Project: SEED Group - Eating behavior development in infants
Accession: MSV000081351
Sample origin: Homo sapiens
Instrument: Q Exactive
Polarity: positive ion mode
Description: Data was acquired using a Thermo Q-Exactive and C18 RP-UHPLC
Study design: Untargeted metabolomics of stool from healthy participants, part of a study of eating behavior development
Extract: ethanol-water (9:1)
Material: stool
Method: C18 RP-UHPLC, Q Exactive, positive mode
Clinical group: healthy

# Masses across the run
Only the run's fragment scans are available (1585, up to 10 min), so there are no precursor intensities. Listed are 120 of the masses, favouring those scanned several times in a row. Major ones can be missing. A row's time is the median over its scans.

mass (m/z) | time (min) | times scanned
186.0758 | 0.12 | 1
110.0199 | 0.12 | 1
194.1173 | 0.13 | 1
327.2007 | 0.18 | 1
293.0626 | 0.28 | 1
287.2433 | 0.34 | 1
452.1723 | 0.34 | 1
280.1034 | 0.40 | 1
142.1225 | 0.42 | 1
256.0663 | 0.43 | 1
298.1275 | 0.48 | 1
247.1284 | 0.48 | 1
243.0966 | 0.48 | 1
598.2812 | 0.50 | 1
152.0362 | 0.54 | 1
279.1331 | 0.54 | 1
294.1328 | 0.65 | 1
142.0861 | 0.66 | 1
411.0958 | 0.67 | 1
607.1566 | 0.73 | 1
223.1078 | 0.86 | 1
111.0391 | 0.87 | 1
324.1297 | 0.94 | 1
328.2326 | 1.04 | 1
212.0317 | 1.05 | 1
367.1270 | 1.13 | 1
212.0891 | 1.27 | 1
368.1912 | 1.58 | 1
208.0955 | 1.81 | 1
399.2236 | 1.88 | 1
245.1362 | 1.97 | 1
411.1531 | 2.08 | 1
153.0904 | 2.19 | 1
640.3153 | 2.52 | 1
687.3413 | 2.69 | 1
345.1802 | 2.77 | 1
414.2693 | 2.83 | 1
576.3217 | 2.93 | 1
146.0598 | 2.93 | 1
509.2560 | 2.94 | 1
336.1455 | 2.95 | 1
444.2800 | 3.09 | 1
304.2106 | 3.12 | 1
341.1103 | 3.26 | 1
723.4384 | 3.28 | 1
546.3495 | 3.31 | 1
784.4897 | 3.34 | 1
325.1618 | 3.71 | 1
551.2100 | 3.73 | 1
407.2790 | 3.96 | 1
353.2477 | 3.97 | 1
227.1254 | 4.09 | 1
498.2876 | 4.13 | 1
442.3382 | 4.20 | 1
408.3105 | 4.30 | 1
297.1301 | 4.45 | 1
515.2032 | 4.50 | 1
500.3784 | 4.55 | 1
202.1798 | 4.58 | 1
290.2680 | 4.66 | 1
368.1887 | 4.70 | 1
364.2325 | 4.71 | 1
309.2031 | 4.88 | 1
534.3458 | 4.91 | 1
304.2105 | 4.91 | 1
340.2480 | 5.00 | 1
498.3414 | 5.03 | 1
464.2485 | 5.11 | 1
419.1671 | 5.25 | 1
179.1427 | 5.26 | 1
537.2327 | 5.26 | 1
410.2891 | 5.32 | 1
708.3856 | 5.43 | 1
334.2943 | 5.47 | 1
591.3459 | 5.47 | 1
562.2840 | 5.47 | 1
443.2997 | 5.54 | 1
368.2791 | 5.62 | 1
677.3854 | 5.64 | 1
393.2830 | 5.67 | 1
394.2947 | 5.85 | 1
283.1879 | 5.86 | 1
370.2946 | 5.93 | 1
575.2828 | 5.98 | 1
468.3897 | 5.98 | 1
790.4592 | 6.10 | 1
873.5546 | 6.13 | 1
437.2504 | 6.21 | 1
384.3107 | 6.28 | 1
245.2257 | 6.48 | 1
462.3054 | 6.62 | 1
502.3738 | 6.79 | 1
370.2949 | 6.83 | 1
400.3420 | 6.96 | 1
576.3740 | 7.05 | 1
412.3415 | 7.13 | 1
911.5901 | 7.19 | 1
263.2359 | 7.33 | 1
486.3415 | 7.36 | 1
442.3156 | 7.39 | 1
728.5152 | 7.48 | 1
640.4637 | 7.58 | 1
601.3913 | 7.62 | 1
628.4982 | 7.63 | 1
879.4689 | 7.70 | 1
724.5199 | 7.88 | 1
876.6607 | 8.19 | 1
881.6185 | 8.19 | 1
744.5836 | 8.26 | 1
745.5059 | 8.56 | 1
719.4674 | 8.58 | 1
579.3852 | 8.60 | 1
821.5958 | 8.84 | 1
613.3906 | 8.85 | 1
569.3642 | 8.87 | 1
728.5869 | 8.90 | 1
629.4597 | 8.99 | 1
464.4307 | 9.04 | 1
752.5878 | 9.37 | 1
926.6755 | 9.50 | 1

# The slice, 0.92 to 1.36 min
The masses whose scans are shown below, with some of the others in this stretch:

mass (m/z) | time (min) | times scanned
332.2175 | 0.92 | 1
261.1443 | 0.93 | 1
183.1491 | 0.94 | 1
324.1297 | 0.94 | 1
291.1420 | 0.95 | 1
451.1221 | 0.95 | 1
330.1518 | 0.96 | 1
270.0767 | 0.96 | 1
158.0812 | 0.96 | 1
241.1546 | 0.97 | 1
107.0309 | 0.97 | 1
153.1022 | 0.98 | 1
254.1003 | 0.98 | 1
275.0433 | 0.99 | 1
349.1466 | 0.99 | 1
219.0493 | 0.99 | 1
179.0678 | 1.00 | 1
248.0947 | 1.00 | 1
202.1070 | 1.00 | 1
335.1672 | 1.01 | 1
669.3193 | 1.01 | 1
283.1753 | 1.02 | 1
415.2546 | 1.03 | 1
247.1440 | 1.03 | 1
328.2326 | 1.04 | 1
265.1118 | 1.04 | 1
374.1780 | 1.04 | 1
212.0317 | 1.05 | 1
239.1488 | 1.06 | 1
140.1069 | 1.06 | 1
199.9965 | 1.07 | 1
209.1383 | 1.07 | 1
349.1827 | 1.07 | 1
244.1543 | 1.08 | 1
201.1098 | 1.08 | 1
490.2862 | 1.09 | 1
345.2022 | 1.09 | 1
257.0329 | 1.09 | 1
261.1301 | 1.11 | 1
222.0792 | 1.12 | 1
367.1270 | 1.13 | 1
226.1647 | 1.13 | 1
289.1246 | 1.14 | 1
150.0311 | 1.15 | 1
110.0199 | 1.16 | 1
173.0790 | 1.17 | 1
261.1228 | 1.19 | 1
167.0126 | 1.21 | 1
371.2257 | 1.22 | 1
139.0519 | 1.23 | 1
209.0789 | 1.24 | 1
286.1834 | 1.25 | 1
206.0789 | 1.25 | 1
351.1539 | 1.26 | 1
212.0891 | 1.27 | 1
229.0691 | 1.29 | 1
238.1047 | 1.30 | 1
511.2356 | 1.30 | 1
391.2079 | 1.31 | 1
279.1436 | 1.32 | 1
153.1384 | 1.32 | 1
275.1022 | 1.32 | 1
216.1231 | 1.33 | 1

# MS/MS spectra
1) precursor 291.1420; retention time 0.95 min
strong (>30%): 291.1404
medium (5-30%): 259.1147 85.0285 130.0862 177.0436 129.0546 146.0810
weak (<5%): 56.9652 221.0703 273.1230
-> Small ions: 146.0810 C6H12NO3+, 129.0546 C6H9O3+, 85.0285 C4H5O2+. No confident formula. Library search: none.

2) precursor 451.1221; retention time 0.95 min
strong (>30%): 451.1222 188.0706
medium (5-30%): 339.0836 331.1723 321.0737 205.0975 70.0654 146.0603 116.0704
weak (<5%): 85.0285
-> Small ions: 116.0704 C5H10NO2+, 85.0285 C4H5O2+, 70.0654 C4H8N+. No confident formula. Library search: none.

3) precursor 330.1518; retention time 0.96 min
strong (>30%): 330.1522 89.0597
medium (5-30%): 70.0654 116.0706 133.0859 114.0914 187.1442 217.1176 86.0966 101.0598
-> Small ions: 116.0706 C5H10NO2+, 114.0914 C6H12NO+, 101.0598 C5H9O2+, 89.0597 C4H9O2+, 86.0966 C5H12N+, 70.0654 C4H8N+. Formula candidates: C13H25NNaO7+ 0.08. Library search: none.

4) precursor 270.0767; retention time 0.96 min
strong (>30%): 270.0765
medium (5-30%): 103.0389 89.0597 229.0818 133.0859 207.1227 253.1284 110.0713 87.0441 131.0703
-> Ion C10H17NNaO4S+, likely [M+Na]+ of C10H17NO4S; structure open. Another ion of the same compound would help confirm this. Confidence 0.74.
Peaks: 87.0441: C4H7O2+; 89.0597: C4H9O2+; 103.0389: C4H7O3+; 131.0703: C6H11O3+; 270.0765: precursor

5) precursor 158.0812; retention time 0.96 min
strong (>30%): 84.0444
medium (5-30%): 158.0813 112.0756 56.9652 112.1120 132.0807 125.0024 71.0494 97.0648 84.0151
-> Ion C7H12NO3+, likely [M+H]+ of C7H11NO3; structure open. Confidence 0.82.
Chance of each structure for C7H11NO3 [M+H]+: ethyl (2R)-5-hydroxy-3,4-dihydro-2H-pyrrole-2-carboxylate, CCOC(=O)C1CCC(=O)N1 14%; something else 86%
Peaks: 71.0494: C4H7O+ (C3H5NO2 lost); 84.0444: C4H6NO+ (C3H6O2 lost); 97.0648: C6H9O+ (CH3NO2 lost); 112.0756: C6H10NO+ (CH2O2 lost); 158.0813: precursor

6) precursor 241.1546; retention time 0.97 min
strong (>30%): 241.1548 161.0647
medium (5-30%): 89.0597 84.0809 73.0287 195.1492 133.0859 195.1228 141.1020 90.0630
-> Best ion formula, uncertain: C12H21N2O3+. Confidence 0.76.
Peaks: 73.0287: C3H5O2+; 84.0809: C5H10N+; 141.1020: C7H13N2O+; 195.1492: C11H19N2O+ (CH2O2 lost); 241.1548: precursor

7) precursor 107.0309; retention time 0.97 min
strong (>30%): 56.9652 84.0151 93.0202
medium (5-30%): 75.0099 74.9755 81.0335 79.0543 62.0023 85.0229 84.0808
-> No confident formula. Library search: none.

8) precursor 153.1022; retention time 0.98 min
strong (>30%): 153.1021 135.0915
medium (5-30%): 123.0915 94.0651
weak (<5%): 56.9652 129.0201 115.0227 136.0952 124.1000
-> Ion C8H13N2O+, likely [M+H]+ of C8H12N2O; structure open. Confidence 0.92.
Chance of each structure for C8H12N2O [M+H]+: (3,5,6-trimethylpyrazin-2-yl)methanol, Cc1nc(C)c(CO)nc1C 41%; (2,4,6-trimethylpyrimidin-5-yl)methanol, Cc1nc(C)c(CO)c(C)n1 9%; something else 50%
Peaks: 94.0651: C6H8N+ (C2H5NO lost); 123.0915: C7H11N2+ (CH2O lost); 135.0915: C8H11N2+ (H2O lost); 153.1021: precursor

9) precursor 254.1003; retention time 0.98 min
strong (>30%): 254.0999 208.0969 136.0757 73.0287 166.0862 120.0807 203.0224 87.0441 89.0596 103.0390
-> Small ions: 103.0390 C4H7O3+, 89.0596 C4H9O2+, 87.0441 C4H7O2+, 73.0287 C3H5O2+. No confident formula. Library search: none.

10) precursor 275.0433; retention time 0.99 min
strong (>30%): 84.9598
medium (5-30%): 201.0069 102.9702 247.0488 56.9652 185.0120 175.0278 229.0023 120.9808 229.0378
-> Probably not a sample metabolite as such: calcium adduct ion, CaC9H15O7+. Confidence 0.76.

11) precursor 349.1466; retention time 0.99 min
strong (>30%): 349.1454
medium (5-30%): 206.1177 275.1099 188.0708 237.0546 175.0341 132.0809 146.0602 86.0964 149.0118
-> Small ions: 132.0809 C9H10N+, 86.0964 C5H12N+. No confident formula. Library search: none.

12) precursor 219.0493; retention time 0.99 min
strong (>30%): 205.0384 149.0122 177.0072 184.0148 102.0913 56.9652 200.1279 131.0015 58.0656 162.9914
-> No confident formula. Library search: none.

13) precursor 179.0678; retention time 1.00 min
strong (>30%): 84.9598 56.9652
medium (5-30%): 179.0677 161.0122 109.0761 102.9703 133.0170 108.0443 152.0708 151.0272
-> Best ion formula, uncertain: C8H12NaO3+. Another ion of the same compound would help confirm this. Much of the strong signal is not assigned to this ion.

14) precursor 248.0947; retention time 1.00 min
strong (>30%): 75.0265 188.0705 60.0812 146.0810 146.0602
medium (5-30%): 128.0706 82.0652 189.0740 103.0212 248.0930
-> Appears at about the same time as scan 4, and the two masses fit one molecule, C10H17NO4S, as [M+Na]+ there and [M+H]+ here. So this ion is probably C10H18NO4S+.
Peaks: 60.0812: C3H10N+; 75.0265: C3H7S+; 82.0652: C5H8N+; 103.0212: C4H7OS+; 128.0706: C6H10NO2+; 146.0602: C9H8NO+; 146.0810: C6H12NO3+; 248.0930: precursor

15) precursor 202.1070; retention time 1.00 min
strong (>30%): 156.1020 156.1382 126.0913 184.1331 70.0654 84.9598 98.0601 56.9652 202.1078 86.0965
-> The ion is C9H16NO4+. Confidence 0.99.
Peaks: 70.0654: C4H8N+; 86.0965: C5H12N+; 98.0601: C5H8NO+; 126.0913: C7H12NO+ (C2H4O3 lost); 156.1020: C8H14NO2+ (CH2O2 lost); 202.1078: precursor

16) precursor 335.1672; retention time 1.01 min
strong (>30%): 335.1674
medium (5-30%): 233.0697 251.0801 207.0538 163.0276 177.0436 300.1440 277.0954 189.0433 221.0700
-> No confident formula. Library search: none.

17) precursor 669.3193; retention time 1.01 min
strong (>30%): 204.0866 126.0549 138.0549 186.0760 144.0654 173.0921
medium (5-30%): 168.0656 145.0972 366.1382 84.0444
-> Small ions: 168.0656 C8H10NO3+, 145.0972 C6H13N2O2+, 144.0654 C6H10NO3+, 84.0444 C4H6NO+. No confident formula. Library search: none.

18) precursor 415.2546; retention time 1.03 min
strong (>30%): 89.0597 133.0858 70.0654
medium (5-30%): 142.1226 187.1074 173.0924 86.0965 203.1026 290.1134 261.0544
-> Small ions: 89.0597 C4H9O2+, 86.0965 C5H12N+, 70.0654 C4H8N+. Formula candidates: C19H35N4O6+ 0.10. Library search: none.

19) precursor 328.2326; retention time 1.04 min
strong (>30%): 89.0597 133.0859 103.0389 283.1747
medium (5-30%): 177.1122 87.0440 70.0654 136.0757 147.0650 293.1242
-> Ion C14H34NO7+, likely [M+NH4]+ of C14H30O7; structure open. Confidence 0.86.
Chance of each structure for C14H30O7 [M+NH4]+: CCOCCOCCOCCOCCOCCOCCO 38%; CCC(O)COCCOCCOCCOCCOCCO 4%; something else 58%
Peaks: 87.0440: C4H7O2+; 89.0597: C4H9O2+; 103.0389: C4H7O3+; 147.0650: C6H11O4+; 177.1122: C8H17O4+; 283.1747: C12H27O7+ (C2H7N lost)

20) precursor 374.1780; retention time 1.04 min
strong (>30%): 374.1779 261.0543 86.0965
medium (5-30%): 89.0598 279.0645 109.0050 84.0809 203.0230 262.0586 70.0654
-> Small ions: 89.0598 C4H9O2+, 86.0965 C5H12N+, 84.0809 C5H10N+, 70.0654 C4H8N+. No confident formula. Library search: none.

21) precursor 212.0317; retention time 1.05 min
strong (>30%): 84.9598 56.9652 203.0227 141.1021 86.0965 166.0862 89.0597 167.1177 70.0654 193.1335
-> The ion is C10H7NNaO3+. Another ion of the same compound would help confirm this. Much of the strong signal is not assigned to this ion.

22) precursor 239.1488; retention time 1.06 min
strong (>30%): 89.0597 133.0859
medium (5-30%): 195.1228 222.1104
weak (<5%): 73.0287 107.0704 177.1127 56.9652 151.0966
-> Likely pentaethylene glycol, OCCOCCOCCOCCOCCO or a close isomer (C10H22O6, [M+H]+). Confidence 0.80. Likely class: Organooxygen compounds.
Chance of each structure for C10H22O6 [M+H]+: pentaethylene glycol, OCCOCCOCCOCCOCCO 44%; something else 56%
Peaks: 73.0287: C3H5O2+; 89.0597: C4H9O2+; 195.1228: C8H19O5+ (C2H4O lost)

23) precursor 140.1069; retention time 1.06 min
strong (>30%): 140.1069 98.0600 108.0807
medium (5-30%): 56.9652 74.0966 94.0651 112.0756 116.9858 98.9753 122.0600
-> Ion C8H14NO+, likely [M+H]+ of C8H13NO; structure open. Confidence 0.95.
Peaks: 74.0966: C4H12N+ (C4H2O lost); 94.0651: C6H8N+ (C2H6O lost); 98.0600: C5H8NO+ (C3H6 lost); 108.0807: C7H10N+ (CH4O lost); 112.0756: C6H10NO+ (C2H4 lost); 140.1069: precursor

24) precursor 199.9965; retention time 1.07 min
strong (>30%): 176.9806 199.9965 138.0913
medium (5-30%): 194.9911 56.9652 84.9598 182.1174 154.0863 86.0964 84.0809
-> Probably not a sample metabolite as such: iron adduct ion, FeC2H9N4O2Na+. Confidence 0.93.

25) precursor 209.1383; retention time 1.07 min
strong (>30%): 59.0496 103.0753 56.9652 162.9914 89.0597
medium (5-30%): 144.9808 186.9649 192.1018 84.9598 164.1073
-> Ion C9H21O5+, likely [M+H]+ of C9H20O5; structure open.

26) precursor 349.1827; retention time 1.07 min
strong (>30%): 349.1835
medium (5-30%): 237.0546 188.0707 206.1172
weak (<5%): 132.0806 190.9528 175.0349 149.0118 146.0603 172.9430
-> Small ions: 132.0806 C9H10N+. No confident formula. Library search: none.

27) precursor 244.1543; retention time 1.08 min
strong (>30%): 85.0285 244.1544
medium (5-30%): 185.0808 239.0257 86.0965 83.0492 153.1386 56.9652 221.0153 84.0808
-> [M+H]+ of CAR 5:1, C12H21NO4 (rule-based lipid annotation).
Peaks: 83.0492: C5H7O+; 84.0808: C5H10N+; 85.0285: C4H5O2+; 86.0965: C5H12N+; 185.0808: C9H13O4+ (C3H9N lost); 244.1544: precursor

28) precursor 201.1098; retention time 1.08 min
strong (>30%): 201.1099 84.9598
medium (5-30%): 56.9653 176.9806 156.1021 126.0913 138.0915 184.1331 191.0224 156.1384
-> Small ions: 156.1021 C8H14NO2+, 126.0913 C7H12NO+. No confident formula. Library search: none.

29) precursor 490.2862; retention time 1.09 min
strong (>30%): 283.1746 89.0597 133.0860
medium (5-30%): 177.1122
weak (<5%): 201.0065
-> Small ions: 89.0597 C4H9O2+. Formula candidates: C20H44NO12+ 0.09. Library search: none.

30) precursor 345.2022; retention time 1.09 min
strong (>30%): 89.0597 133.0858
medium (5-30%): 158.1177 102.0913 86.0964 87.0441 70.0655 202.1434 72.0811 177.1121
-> Small ions: 158.1177 C8H16NO2+, 89.0597 C4H9O2+, 87.0441 C4H7O2+, 86.0964 C5H12N+, 72.0811 C4H10N+, 70.0655 C4H8N+. Formula candidates: C16H29N2O6+ 0.33. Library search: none.

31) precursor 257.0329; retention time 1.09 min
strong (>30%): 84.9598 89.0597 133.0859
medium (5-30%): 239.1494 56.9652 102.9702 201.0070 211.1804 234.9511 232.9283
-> Probably not a sample metabolite as such: calcium adduct ion, CaC9H13O6+. Confidence 0.50.

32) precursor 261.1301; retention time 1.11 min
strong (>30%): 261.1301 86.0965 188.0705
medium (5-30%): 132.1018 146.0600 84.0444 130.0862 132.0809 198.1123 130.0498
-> Appears at about the same time as scan 22, and the two masses fit one molecule, C10H22O6, as [M+H]+ there and [M+Na]+ here. Going by this scan only: No confident formula. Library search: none.

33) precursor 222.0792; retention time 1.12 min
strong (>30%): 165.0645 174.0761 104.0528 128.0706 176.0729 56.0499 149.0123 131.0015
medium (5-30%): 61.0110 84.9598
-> Ion C8H16NO4S+, likely [M+H]+ of C8H15NO4S; structure open. Confidence 0.96. Likely class: Carboxylic acids and derivatives.
Peaks: 56.0499: C3H6N+; 61.0110: C2H5S+; 104.0528: C4H10NS+; 128.0706: C6H10NO2+ (C2H6O2S lost); 174.0761: C7H12NO4+ (CH4S lost); 176.0729: C7H14NO2S+ (CH2O2 lost)

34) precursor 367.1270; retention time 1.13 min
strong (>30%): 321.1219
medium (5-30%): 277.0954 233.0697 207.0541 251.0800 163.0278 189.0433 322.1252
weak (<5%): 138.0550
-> Best ion formula, uncertain: C18H20N2NaO5+. Another ion of the same compound would help confirm this. Confidence 0.68.
Peaks: 207.0541: C13H7N2O+; 321.1219: C17H18N2NaO3+ (CH2O2 lost)

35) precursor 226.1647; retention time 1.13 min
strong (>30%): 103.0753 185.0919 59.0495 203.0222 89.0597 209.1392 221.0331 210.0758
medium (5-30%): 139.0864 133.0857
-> Appears at about the same time as scan 25, and the two masses fit one molecule, C9H20O5, as [M+H]+ there and [M+NH4]+ here. Likely COCCOCCOCCOCCO (C9H20O5, [M+NH4]+).

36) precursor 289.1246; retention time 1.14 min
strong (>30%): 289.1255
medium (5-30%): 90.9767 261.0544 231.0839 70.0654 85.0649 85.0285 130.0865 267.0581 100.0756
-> Small ions: 85.0649 C5H9O+, 85.0285 C4H5O2+, 70.0654 C4H8N+. No confident formula. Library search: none.

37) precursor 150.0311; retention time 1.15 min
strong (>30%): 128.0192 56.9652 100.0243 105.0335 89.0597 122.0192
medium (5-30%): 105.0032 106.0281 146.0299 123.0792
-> Small ions: 89.0597 C4H9O2+. No confident formula. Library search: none.

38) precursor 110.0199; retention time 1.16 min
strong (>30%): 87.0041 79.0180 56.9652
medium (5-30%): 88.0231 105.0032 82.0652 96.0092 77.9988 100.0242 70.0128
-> Reads as inorganic or metal-containing ion. This scan alone may not settle the call. Confidence 0.89.

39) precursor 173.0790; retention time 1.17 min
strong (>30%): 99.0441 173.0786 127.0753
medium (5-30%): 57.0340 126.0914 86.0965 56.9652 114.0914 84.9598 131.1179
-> No confident formula. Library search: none.

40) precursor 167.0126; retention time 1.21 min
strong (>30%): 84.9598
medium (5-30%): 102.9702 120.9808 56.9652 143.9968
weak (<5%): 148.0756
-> Reads as inorganic or metal-containing ion. Confidence 0.80.

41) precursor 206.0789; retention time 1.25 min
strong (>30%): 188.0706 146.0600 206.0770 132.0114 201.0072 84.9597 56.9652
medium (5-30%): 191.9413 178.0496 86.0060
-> Best ion formula, uncertain: C9H13NNaO3+. Another ion of the same compound would help confirm this. Much of the strong signal is not assigned to this ion.

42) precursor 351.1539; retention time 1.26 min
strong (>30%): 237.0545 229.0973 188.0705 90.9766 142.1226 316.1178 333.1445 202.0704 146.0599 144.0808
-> Ion C17H23N2O6+, likely [M+H]+ of C17H22N2O6; structure open. Confidence 0.93.
Peaks: 142.1226: C8H16NO+; 144.0808: C10H10N+; 146.0599: C9H8NO+; 188.0705: C11H10NO2+; 202.0704: C8H12NO5+; 229.0973: C13H13N2O2+; 237.0545: C15H9O3+; 316.1178: C17H18NO5+ (H2O + NH3 lost); 333.1445: C17H21N2O5+ (H2O lost)

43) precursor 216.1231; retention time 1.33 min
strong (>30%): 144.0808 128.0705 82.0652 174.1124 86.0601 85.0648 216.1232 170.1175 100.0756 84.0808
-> Ion C10H18NO4+, likely [M+H]+ of C10H17NO4; structure open. Confidence 0.75. Likely class: Carboxylic acids and derivatives.
Peaks: 82.0652: C5H8N+; 84.0808: C5H10N+; 85.0648: C5H9O+; 86.0601: C4H8NO+; 100.0756: C5H10NO+; 128.0705: C6H10NO2+ (C4H8O2 lost); 144.0808: C10H10N+; 170.1175: C9H16NO2+ (CH2O2 lost); 174.1124: C8H16NO3+ (C2H2O lost); 216.1232: precursor

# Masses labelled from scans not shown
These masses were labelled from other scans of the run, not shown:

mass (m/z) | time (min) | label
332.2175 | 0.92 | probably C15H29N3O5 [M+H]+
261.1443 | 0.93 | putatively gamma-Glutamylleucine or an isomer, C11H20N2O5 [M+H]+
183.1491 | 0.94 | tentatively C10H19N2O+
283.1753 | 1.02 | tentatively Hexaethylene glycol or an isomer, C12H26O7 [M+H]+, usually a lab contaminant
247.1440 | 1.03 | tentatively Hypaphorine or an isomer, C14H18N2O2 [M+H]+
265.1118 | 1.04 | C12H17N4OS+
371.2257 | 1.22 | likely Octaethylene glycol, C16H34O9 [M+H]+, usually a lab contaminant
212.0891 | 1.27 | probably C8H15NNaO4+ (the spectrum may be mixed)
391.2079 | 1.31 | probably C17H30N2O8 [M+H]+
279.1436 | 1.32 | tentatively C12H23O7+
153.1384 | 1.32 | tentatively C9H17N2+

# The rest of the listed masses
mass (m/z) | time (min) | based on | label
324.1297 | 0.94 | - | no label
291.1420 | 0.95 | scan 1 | no label
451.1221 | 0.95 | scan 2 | no label
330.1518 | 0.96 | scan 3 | no label
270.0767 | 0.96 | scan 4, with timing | probably [M+Na]+ of the molecule that gives 248.0947 (C10H17NO4S)
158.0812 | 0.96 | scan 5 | probably C7H11NO3 [M+H]+
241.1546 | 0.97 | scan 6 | tentatively C12H21N2O3+
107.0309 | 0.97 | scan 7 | no label
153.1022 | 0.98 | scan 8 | probably C8H12N2O [M+H]+
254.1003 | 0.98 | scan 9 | no label
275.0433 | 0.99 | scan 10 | probably a calcium adduct ion
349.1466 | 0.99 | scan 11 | no label
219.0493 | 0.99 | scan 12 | no label
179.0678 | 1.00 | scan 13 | tentatively C8H12NaO3+ (the spectrum may be mixed)
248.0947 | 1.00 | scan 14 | probably C10H17NO4S [M+H]+
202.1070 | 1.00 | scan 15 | C9H16NO4+
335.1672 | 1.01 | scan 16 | no label
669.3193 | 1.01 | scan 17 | no label
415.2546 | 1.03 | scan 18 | no label
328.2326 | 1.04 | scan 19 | probably C14H30O7 [M+NH4]+
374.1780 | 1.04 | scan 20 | no label
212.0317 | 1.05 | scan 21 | probably C10H7NNaO3+ (the spectrum may be mixed)
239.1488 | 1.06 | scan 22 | likely pentaethylene glycol or an isomer, C10H22O6 [M+H]+, usually a lab contaminant
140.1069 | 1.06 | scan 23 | probably C8H13NO [M+H]+
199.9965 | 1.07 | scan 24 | probably an iron adduct ion
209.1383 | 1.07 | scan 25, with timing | probably [M+H]+ of the molecule that gives 226.1647 (likely COCCOCCOCCOCCO), usually a lab contaminant
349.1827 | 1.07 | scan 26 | no label
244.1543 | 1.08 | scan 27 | CAR 5:1, C12H21NO4 [M+H]+
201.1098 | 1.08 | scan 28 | no label
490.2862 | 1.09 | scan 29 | no label
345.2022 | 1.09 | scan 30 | no label
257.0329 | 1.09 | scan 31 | probably a calcium adduct ion
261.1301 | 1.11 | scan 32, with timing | probably [M+Na]+ of the molecule that gives 239.1488 (likely pentaethylene glycol or an isomer), usually a lab contaminant
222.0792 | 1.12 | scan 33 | probably C8H15NO4S [M+H]+
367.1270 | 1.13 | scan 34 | tentatively C18H20N2NaO5+
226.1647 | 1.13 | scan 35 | likely COCCOCCOCCOCCO, C9H20O5 [M+NH4]+, usually a lab contaminant
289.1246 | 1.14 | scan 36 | no label
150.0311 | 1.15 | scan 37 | no label
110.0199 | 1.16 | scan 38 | probably an inorganic or metal-containing ion
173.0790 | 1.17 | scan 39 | no label
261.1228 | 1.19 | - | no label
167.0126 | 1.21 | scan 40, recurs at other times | probably an inorganic or metal-containing ion (perhaps background, or a peak's tail)
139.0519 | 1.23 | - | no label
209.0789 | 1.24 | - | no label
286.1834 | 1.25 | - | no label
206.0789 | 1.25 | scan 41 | tentatively C9H13NNaO3+ (the spectrum may be mixed)
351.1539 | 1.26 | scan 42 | probably C17H22N2O6 [M+H]+
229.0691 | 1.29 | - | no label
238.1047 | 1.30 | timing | probably [M+Na]+ of the molecule that gives 216.1231 (C10H17NO4)
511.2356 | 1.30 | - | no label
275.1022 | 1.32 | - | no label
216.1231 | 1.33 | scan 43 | probably C10H17NO4 [M+H]+

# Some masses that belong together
- At 1.00 min, 2 masses probably come from one molecule, C10H17NO4S: 248.0947 [M+H]+ and 270.0767 [M+Na]+.
- At 1.06 min, 2 masses probably come from one molecule, likely pentaethylene glycol or an isomer (C10H22O6), usually a lab contaminant: 239.1488 [M+H]+ and 261.1301 [M+Na]+.
- At 1.13 min, 2 masses probably come from one molecule, likely COCCOCCOCCOCCO (C9H20O5), usually a lab contaminant: 226.1647 [M+NH4]+ and 209.1383 [M+H]+.
- At 1.33 min, 2 masses probably come from one molecule, C10H17NO4: 216.1231 [M+H]+ and 238.1047 [M+Na]+.